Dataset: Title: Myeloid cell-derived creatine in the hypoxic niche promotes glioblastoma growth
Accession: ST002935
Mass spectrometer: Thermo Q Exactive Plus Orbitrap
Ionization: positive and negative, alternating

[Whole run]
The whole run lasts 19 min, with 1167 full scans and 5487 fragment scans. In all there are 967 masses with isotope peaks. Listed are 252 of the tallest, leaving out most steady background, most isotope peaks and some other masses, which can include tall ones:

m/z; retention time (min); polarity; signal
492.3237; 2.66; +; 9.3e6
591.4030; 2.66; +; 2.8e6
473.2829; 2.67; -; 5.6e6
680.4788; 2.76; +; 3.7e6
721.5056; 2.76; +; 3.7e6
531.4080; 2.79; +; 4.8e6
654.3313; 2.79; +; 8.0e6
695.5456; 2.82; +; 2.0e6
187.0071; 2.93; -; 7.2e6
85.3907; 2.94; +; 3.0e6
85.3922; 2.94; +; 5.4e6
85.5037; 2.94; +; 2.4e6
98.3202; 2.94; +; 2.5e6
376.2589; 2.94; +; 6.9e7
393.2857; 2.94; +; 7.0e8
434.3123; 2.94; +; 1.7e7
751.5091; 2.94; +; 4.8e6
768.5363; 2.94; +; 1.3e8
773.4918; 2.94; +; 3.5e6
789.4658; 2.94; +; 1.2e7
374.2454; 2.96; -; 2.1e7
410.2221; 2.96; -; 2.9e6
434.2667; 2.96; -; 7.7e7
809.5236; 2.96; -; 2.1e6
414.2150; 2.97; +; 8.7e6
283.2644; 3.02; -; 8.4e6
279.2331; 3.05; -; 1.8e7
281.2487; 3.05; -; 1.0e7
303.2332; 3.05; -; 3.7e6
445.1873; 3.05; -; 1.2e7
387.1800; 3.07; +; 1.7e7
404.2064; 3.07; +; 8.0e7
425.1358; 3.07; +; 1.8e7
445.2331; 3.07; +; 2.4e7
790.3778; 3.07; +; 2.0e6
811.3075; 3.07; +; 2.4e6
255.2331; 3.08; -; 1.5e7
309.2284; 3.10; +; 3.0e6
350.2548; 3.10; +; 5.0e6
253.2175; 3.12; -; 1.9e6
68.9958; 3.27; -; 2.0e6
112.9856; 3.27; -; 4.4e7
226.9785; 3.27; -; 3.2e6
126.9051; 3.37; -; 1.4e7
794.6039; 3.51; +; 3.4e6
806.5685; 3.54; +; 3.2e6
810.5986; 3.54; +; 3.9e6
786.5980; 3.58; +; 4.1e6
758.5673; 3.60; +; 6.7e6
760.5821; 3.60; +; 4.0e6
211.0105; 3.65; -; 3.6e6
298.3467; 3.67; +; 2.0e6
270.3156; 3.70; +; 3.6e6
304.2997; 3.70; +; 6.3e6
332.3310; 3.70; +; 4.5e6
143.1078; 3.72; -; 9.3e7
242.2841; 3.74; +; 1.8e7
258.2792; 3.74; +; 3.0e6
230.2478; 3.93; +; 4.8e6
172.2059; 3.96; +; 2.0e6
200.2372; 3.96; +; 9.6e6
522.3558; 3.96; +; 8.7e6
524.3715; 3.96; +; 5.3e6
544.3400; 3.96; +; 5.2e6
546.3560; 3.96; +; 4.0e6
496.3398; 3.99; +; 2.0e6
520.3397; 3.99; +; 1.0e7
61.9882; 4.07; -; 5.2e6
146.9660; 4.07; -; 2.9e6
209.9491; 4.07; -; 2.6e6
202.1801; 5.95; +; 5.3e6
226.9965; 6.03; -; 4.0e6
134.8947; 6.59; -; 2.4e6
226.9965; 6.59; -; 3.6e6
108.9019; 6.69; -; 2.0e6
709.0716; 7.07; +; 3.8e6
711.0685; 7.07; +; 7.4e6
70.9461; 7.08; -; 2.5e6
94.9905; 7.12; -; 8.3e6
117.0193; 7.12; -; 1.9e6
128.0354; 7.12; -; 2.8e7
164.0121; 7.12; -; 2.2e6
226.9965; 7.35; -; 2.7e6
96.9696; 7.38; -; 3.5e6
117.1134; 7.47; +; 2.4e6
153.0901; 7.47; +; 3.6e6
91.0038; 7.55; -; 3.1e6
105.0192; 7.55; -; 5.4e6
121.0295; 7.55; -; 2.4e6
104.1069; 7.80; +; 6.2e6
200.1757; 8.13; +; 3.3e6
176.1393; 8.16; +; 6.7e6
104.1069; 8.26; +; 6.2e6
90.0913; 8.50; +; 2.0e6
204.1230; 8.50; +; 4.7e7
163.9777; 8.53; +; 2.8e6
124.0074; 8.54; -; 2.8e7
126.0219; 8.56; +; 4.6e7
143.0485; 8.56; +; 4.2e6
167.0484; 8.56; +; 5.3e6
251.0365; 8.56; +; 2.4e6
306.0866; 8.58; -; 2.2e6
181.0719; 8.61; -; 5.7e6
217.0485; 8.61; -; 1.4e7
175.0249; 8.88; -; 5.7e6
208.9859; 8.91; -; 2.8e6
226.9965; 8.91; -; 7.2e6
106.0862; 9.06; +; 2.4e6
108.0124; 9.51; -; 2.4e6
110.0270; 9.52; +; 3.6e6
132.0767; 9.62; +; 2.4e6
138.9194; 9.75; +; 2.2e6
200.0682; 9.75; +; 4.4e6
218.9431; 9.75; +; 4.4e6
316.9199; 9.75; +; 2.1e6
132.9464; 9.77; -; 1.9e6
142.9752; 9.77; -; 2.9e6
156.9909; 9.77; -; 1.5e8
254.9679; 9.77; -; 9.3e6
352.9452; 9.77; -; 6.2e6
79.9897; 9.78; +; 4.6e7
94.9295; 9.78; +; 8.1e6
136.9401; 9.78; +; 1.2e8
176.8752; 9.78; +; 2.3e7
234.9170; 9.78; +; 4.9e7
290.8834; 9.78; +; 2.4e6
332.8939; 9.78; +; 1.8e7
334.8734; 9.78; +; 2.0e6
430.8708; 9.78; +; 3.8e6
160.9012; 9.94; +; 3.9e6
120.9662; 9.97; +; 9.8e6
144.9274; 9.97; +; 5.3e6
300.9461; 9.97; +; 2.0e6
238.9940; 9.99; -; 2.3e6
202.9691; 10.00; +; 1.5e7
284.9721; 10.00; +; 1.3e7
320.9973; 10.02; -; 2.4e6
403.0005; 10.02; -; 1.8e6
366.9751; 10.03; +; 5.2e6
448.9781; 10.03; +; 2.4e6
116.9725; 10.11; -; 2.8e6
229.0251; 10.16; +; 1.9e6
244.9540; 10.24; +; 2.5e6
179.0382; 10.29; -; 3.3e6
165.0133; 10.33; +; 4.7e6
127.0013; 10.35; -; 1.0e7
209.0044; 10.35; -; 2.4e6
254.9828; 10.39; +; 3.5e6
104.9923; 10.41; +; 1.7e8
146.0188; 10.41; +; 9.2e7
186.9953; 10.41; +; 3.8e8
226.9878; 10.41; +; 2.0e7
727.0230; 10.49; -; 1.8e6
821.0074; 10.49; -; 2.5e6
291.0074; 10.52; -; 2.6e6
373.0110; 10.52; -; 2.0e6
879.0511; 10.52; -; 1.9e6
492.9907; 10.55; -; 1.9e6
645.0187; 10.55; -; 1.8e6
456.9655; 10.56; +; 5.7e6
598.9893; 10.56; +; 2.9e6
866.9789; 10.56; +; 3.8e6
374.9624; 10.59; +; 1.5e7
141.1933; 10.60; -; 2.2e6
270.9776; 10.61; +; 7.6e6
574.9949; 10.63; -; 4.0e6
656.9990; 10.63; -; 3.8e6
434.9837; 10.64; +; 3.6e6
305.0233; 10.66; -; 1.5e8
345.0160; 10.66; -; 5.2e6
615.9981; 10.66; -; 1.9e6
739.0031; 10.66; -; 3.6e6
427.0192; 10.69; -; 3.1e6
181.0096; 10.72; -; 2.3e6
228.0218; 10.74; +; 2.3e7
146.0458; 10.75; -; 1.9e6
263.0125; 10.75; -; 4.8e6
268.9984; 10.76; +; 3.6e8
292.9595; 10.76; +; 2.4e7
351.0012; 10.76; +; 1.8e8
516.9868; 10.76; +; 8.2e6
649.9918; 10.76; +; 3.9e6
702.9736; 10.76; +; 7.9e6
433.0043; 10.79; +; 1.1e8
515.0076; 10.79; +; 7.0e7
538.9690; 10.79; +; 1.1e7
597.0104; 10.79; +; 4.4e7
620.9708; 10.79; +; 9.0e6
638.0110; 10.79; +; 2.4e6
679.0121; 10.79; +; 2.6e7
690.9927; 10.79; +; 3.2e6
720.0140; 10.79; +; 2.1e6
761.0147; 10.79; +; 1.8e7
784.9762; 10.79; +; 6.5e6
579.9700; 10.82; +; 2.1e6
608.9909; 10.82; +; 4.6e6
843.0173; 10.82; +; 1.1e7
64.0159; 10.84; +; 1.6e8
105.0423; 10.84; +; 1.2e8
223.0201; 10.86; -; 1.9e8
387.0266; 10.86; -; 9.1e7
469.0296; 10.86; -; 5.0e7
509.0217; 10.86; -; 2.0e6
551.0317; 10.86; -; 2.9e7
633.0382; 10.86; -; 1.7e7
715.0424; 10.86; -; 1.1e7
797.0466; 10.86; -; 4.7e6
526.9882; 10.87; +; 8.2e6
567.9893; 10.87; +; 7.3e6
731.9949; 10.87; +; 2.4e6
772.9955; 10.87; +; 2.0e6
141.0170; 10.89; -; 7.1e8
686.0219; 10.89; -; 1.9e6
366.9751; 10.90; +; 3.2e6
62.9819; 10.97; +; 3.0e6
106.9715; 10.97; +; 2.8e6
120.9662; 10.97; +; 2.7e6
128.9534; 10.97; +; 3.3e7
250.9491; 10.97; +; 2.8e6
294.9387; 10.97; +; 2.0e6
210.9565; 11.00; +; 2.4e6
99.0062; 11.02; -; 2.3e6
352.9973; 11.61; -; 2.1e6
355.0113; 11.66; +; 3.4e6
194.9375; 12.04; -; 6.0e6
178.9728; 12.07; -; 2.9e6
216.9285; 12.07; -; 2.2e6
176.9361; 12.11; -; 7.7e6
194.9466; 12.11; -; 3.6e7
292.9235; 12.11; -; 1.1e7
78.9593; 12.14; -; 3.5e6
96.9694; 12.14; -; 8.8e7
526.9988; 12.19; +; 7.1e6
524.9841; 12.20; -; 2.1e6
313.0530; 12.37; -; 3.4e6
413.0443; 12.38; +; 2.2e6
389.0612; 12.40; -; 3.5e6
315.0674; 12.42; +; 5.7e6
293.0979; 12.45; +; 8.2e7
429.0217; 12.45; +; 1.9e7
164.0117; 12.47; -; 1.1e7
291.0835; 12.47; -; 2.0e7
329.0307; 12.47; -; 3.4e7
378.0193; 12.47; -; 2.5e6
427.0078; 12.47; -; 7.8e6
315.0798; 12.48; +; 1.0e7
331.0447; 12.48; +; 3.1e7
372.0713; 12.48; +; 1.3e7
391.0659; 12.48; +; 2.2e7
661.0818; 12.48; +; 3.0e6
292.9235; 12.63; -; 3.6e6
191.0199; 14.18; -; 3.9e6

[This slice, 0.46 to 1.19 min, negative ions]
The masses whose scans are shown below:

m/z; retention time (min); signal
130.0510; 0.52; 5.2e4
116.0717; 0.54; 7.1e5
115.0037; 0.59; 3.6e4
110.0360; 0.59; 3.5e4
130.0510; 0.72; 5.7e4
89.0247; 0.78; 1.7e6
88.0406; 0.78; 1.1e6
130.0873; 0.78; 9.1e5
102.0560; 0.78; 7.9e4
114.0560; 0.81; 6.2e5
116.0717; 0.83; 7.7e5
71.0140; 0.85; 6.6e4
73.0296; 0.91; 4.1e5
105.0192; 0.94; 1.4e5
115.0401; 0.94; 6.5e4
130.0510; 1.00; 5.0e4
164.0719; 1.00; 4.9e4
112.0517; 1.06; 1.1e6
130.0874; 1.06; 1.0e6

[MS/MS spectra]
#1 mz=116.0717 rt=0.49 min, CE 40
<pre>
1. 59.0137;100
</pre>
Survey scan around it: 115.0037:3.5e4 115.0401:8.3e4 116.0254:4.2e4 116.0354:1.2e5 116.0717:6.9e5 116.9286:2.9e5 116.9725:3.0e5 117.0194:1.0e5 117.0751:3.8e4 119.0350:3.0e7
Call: Composition C5H10NO2-; not identified further.
Peak assignments: 59.0137: C2H3O2-

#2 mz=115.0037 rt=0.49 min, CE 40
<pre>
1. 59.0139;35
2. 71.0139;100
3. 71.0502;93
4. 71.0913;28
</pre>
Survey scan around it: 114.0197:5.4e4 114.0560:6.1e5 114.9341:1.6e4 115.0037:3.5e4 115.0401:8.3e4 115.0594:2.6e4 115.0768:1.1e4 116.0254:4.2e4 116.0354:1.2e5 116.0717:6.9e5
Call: Composition C4H3O4-; not identified further.
Peak assignments: 59.0139: C2H3O2-; 71.0139: C3H3O2-

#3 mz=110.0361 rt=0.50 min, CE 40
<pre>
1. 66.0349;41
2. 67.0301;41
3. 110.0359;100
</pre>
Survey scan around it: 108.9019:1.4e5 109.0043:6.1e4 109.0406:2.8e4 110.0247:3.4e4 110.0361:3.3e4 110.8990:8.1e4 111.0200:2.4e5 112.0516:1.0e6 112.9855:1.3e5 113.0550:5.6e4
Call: Likely formula C4H5N3O ([M-H]-, ion C4H4N3O-).
Peak assignments: 67.0301: C3H3N2-; 110.0359: C4H4N3O- precursor

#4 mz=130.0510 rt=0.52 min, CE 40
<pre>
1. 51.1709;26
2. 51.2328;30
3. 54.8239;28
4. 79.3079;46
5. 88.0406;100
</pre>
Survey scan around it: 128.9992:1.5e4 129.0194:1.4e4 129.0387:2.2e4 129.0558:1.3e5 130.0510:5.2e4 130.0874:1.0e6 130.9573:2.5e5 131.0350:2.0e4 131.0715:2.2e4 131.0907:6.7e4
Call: Composition C5H8NO3-; not identified further. This scan alone may not settle the call. The spectrum may be mixed.

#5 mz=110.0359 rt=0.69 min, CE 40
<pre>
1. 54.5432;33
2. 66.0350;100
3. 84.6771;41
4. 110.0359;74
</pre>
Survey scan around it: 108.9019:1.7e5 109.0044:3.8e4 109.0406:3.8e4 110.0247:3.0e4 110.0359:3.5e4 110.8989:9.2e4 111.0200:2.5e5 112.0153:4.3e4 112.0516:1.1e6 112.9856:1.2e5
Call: Composition C4H4N3O-; not identified further. This scan alone may not settle the call.

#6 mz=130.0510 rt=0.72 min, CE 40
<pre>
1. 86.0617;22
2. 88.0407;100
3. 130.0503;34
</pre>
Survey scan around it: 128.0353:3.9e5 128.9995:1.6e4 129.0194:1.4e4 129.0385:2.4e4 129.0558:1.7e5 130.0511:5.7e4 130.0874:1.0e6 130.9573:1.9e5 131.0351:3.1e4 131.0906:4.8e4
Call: Composition C5H8NO3-; not identified further. Likely class: Carboxylic acids and derivatives.
Peak assignments: 86.0617: C4H8NO-; 88.0407: C3H6NO2-; 130.0503: C5H8NO3- precursor

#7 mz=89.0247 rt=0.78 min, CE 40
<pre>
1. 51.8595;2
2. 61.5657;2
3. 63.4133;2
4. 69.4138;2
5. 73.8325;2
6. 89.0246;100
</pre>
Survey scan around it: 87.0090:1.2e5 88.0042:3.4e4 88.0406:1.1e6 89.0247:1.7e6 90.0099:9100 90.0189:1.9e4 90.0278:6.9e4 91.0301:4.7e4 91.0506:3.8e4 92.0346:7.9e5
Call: Tentative composition C3H5O3-. This scan alone may not settle the call.

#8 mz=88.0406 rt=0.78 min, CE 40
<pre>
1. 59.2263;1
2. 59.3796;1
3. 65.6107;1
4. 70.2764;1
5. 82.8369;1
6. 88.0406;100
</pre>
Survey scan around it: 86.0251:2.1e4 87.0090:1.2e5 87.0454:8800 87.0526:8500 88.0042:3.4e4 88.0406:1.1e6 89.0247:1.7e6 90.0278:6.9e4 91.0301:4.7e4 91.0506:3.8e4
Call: Composition C3H6NO2-; not identified further. May be an in-source fragment.

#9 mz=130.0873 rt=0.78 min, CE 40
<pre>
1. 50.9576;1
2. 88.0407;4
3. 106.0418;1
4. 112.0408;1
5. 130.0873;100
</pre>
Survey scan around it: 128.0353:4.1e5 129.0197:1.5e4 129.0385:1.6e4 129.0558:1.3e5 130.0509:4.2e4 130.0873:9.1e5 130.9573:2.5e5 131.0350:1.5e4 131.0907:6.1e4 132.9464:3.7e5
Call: Composition C6H12NO2-; not identified further.
Peak assignments: 88.0407: C3H6NO2-; 130.0873: C6H12NO2- precursor

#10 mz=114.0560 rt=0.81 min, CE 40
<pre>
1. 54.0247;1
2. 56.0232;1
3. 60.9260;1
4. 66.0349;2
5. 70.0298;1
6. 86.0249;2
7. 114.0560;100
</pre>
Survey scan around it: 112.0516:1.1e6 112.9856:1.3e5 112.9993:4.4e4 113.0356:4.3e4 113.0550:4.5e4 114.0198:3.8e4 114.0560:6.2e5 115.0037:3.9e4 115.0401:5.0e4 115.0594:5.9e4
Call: Likely formula C5H9NO2 ([M-H]-, ion C5H8NO2-).
Peak assignments: 66.0349: C4H4N-; 70.0298: C3H4NO-; 86.0249: C3H4NO2-; 114.0560: C5H8NO2- precursor

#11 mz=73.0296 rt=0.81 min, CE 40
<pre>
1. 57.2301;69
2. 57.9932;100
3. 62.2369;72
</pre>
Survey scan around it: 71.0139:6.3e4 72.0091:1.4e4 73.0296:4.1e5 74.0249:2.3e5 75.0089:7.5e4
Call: Composition C3H5O2-; not identified further. May be an in-source fragment. Much of the strong signal is not assigned to this ion.

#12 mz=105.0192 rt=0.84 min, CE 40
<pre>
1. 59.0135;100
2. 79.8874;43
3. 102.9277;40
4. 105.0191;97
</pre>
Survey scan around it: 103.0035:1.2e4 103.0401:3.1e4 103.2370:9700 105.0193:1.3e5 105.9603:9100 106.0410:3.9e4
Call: Composition C3H5O4-; not identified further.
Peak assignments: 59.0135: C2H3O2-; 105.0191: C3H5O4- precursor

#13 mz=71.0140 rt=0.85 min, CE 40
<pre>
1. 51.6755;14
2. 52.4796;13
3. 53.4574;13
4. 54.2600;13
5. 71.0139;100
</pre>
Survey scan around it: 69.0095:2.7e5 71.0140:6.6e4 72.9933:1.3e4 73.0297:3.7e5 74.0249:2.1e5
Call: Tentative composition C3H3O2-. Another ion of the same compound would help confirm this.

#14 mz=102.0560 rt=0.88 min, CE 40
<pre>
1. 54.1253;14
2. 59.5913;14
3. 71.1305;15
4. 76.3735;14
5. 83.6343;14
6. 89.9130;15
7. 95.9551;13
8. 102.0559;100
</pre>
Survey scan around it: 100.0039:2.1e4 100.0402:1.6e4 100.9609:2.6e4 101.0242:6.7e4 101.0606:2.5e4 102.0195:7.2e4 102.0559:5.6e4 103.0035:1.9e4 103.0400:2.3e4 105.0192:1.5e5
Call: Composition C4H8NO2-; not identified further. This scan alone may not settle the call. The spectrum may be mixed.

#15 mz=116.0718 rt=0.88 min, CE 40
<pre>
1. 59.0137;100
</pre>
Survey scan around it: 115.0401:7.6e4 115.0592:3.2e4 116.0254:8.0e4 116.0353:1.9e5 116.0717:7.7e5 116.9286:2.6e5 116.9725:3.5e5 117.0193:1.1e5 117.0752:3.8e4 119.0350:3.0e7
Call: Composition C5H10NO2-; not identified further.
Peak assignments: 59.0137: C2H3O2-

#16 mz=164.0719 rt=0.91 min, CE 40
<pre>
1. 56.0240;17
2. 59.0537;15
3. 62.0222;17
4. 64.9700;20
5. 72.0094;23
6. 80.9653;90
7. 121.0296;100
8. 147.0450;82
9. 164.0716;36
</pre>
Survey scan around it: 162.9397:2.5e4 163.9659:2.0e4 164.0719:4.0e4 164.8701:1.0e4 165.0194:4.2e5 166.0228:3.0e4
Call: Likely formula C9H11NO2 ([M-H]-, ion C9H10NO2-). This scan alone may not settle the call.
Peak assignments: 72.0094: C2H2NO2-; 121.0296: C7H5O2-; 147.0450: C9H7O2-; 164.0716: C9H10NO2- precursor

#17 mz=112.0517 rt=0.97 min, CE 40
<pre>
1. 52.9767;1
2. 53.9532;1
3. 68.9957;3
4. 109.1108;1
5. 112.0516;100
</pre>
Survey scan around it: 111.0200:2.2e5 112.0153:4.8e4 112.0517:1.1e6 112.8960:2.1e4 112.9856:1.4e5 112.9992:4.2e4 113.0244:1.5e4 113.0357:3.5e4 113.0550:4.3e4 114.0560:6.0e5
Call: Tentative composition C4H6N3O-.

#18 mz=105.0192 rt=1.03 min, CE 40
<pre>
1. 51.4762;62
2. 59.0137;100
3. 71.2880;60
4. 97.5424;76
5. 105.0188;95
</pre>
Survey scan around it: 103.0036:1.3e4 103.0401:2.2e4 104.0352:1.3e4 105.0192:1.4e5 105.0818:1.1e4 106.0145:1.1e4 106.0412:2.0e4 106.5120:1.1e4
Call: Composition C3H5O4-; not identified further. This scan alone may not settle the call.

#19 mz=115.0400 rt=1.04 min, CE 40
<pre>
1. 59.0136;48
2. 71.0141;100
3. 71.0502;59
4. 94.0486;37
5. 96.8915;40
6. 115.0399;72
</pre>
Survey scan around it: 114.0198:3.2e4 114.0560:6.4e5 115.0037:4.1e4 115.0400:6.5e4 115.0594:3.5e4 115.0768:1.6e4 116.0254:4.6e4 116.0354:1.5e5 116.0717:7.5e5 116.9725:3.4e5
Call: Likely formula C5H8O3 ([M-H]-, ion C5H7O3-).
Chance of each structure for C5H8O3 [M-H]-: 5-oxopentanoate, O=CCCCC(=O)O (34%); 2,3-dimethyloxirane-2-carboxylic acid, CC1OC1(C)C(=O)O (10%); 4-hydroxy-2-oxopentanal, CC(O)CC(=O)C=O (in silico) (3%); not listed (53%)
Peak assignments: 59.0136: C2H3O2-; 71.0141: C3H3O2-; 71.0502: C4H7O-; 115.0399: C5H7O3- precursor

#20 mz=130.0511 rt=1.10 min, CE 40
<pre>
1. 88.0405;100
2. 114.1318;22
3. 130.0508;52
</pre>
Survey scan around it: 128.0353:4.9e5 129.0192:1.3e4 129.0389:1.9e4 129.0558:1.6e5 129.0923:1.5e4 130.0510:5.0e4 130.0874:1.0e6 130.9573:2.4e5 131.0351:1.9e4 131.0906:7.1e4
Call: Composition C5H8NO3-; not identified further. This scan alone may not settle the call. The spectrum may be mixed.
Peak assignments: 88.0405: C3H6NO2-; 130.0508: C5H8NO3- precursor

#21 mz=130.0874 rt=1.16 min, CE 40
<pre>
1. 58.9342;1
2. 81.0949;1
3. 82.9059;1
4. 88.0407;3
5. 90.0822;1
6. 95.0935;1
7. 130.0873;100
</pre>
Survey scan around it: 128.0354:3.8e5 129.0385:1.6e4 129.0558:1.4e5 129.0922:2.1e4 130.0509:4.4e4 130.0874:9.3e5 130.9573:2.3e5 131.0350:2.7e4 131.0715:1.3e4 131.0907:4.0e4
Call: Composition C6H12NO2-; not identified further.

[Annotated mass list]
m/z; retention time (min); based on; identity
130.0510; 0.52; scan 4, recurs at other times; probably C5H8NO3- (the spectrum may be mixed) (perhaps background, or a peak's tail)
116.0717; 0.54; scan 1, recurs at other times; C5H10NO2- (perhaps background, or a peak's tail)
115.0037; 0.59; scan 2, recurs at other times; C4H3O4- (perhaps background, or a peak's tail)
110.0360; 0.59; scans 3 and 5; probably C4H5N3O [M-H]-
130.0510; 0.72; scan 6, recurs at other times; C5H8NO3- (perhaps background, or a peak's tail)
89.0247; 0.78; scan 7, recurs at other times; tentatively C3H5O3- (perhaps background, or a peak's tail)
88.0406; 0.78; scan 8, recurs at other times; probably C3H6NO2- (perhaps background, or a peak's tail)
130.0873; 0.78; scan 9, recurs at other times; C6H12NO2- (perhaps background, or a peak's tail)
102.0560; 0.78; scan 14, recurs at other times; probably C4H8NO2- (the spectrum may be mixed) (perhaps background, or a peak's tail)
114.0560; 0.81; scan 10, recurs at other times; probably C5H9NO2 [M-H]- (perhaps background, or a peak's tail)
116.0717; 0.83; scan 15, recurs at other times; C5H10NO2- (perhaps background, or a peak's tail)
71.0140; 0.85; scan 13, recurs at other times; tentatively C3H3O2- (perhaps background, or a peak's tail)
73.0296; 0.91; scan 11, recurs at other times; probably C3H5O2- (the spectrum may be mixed) (perhaps background, or a peak's tail)
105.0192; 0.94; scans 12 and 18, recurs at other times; C3H5O4- (perhaps background, or a peak's tail)
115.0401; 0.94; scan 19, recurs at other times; probably C5H8O3 [M-H]- (perhaps background, or a peak's tail)
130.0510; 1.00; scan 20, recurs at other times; probably C5H8NO3- (the spectrum may be mixed) (perhaps background, or a peak's tail)
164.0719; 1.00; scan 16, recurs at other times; probably C9H11NO2 [M-H]- (perhaps background, or a peak's tail)
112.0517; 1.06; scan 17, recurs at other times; tentatively C4H6N3O- (perhaps background, or a peak's tail)
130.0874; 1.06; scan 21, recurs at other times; probably C6H12NO2- (perhaps background, or a peak's tail)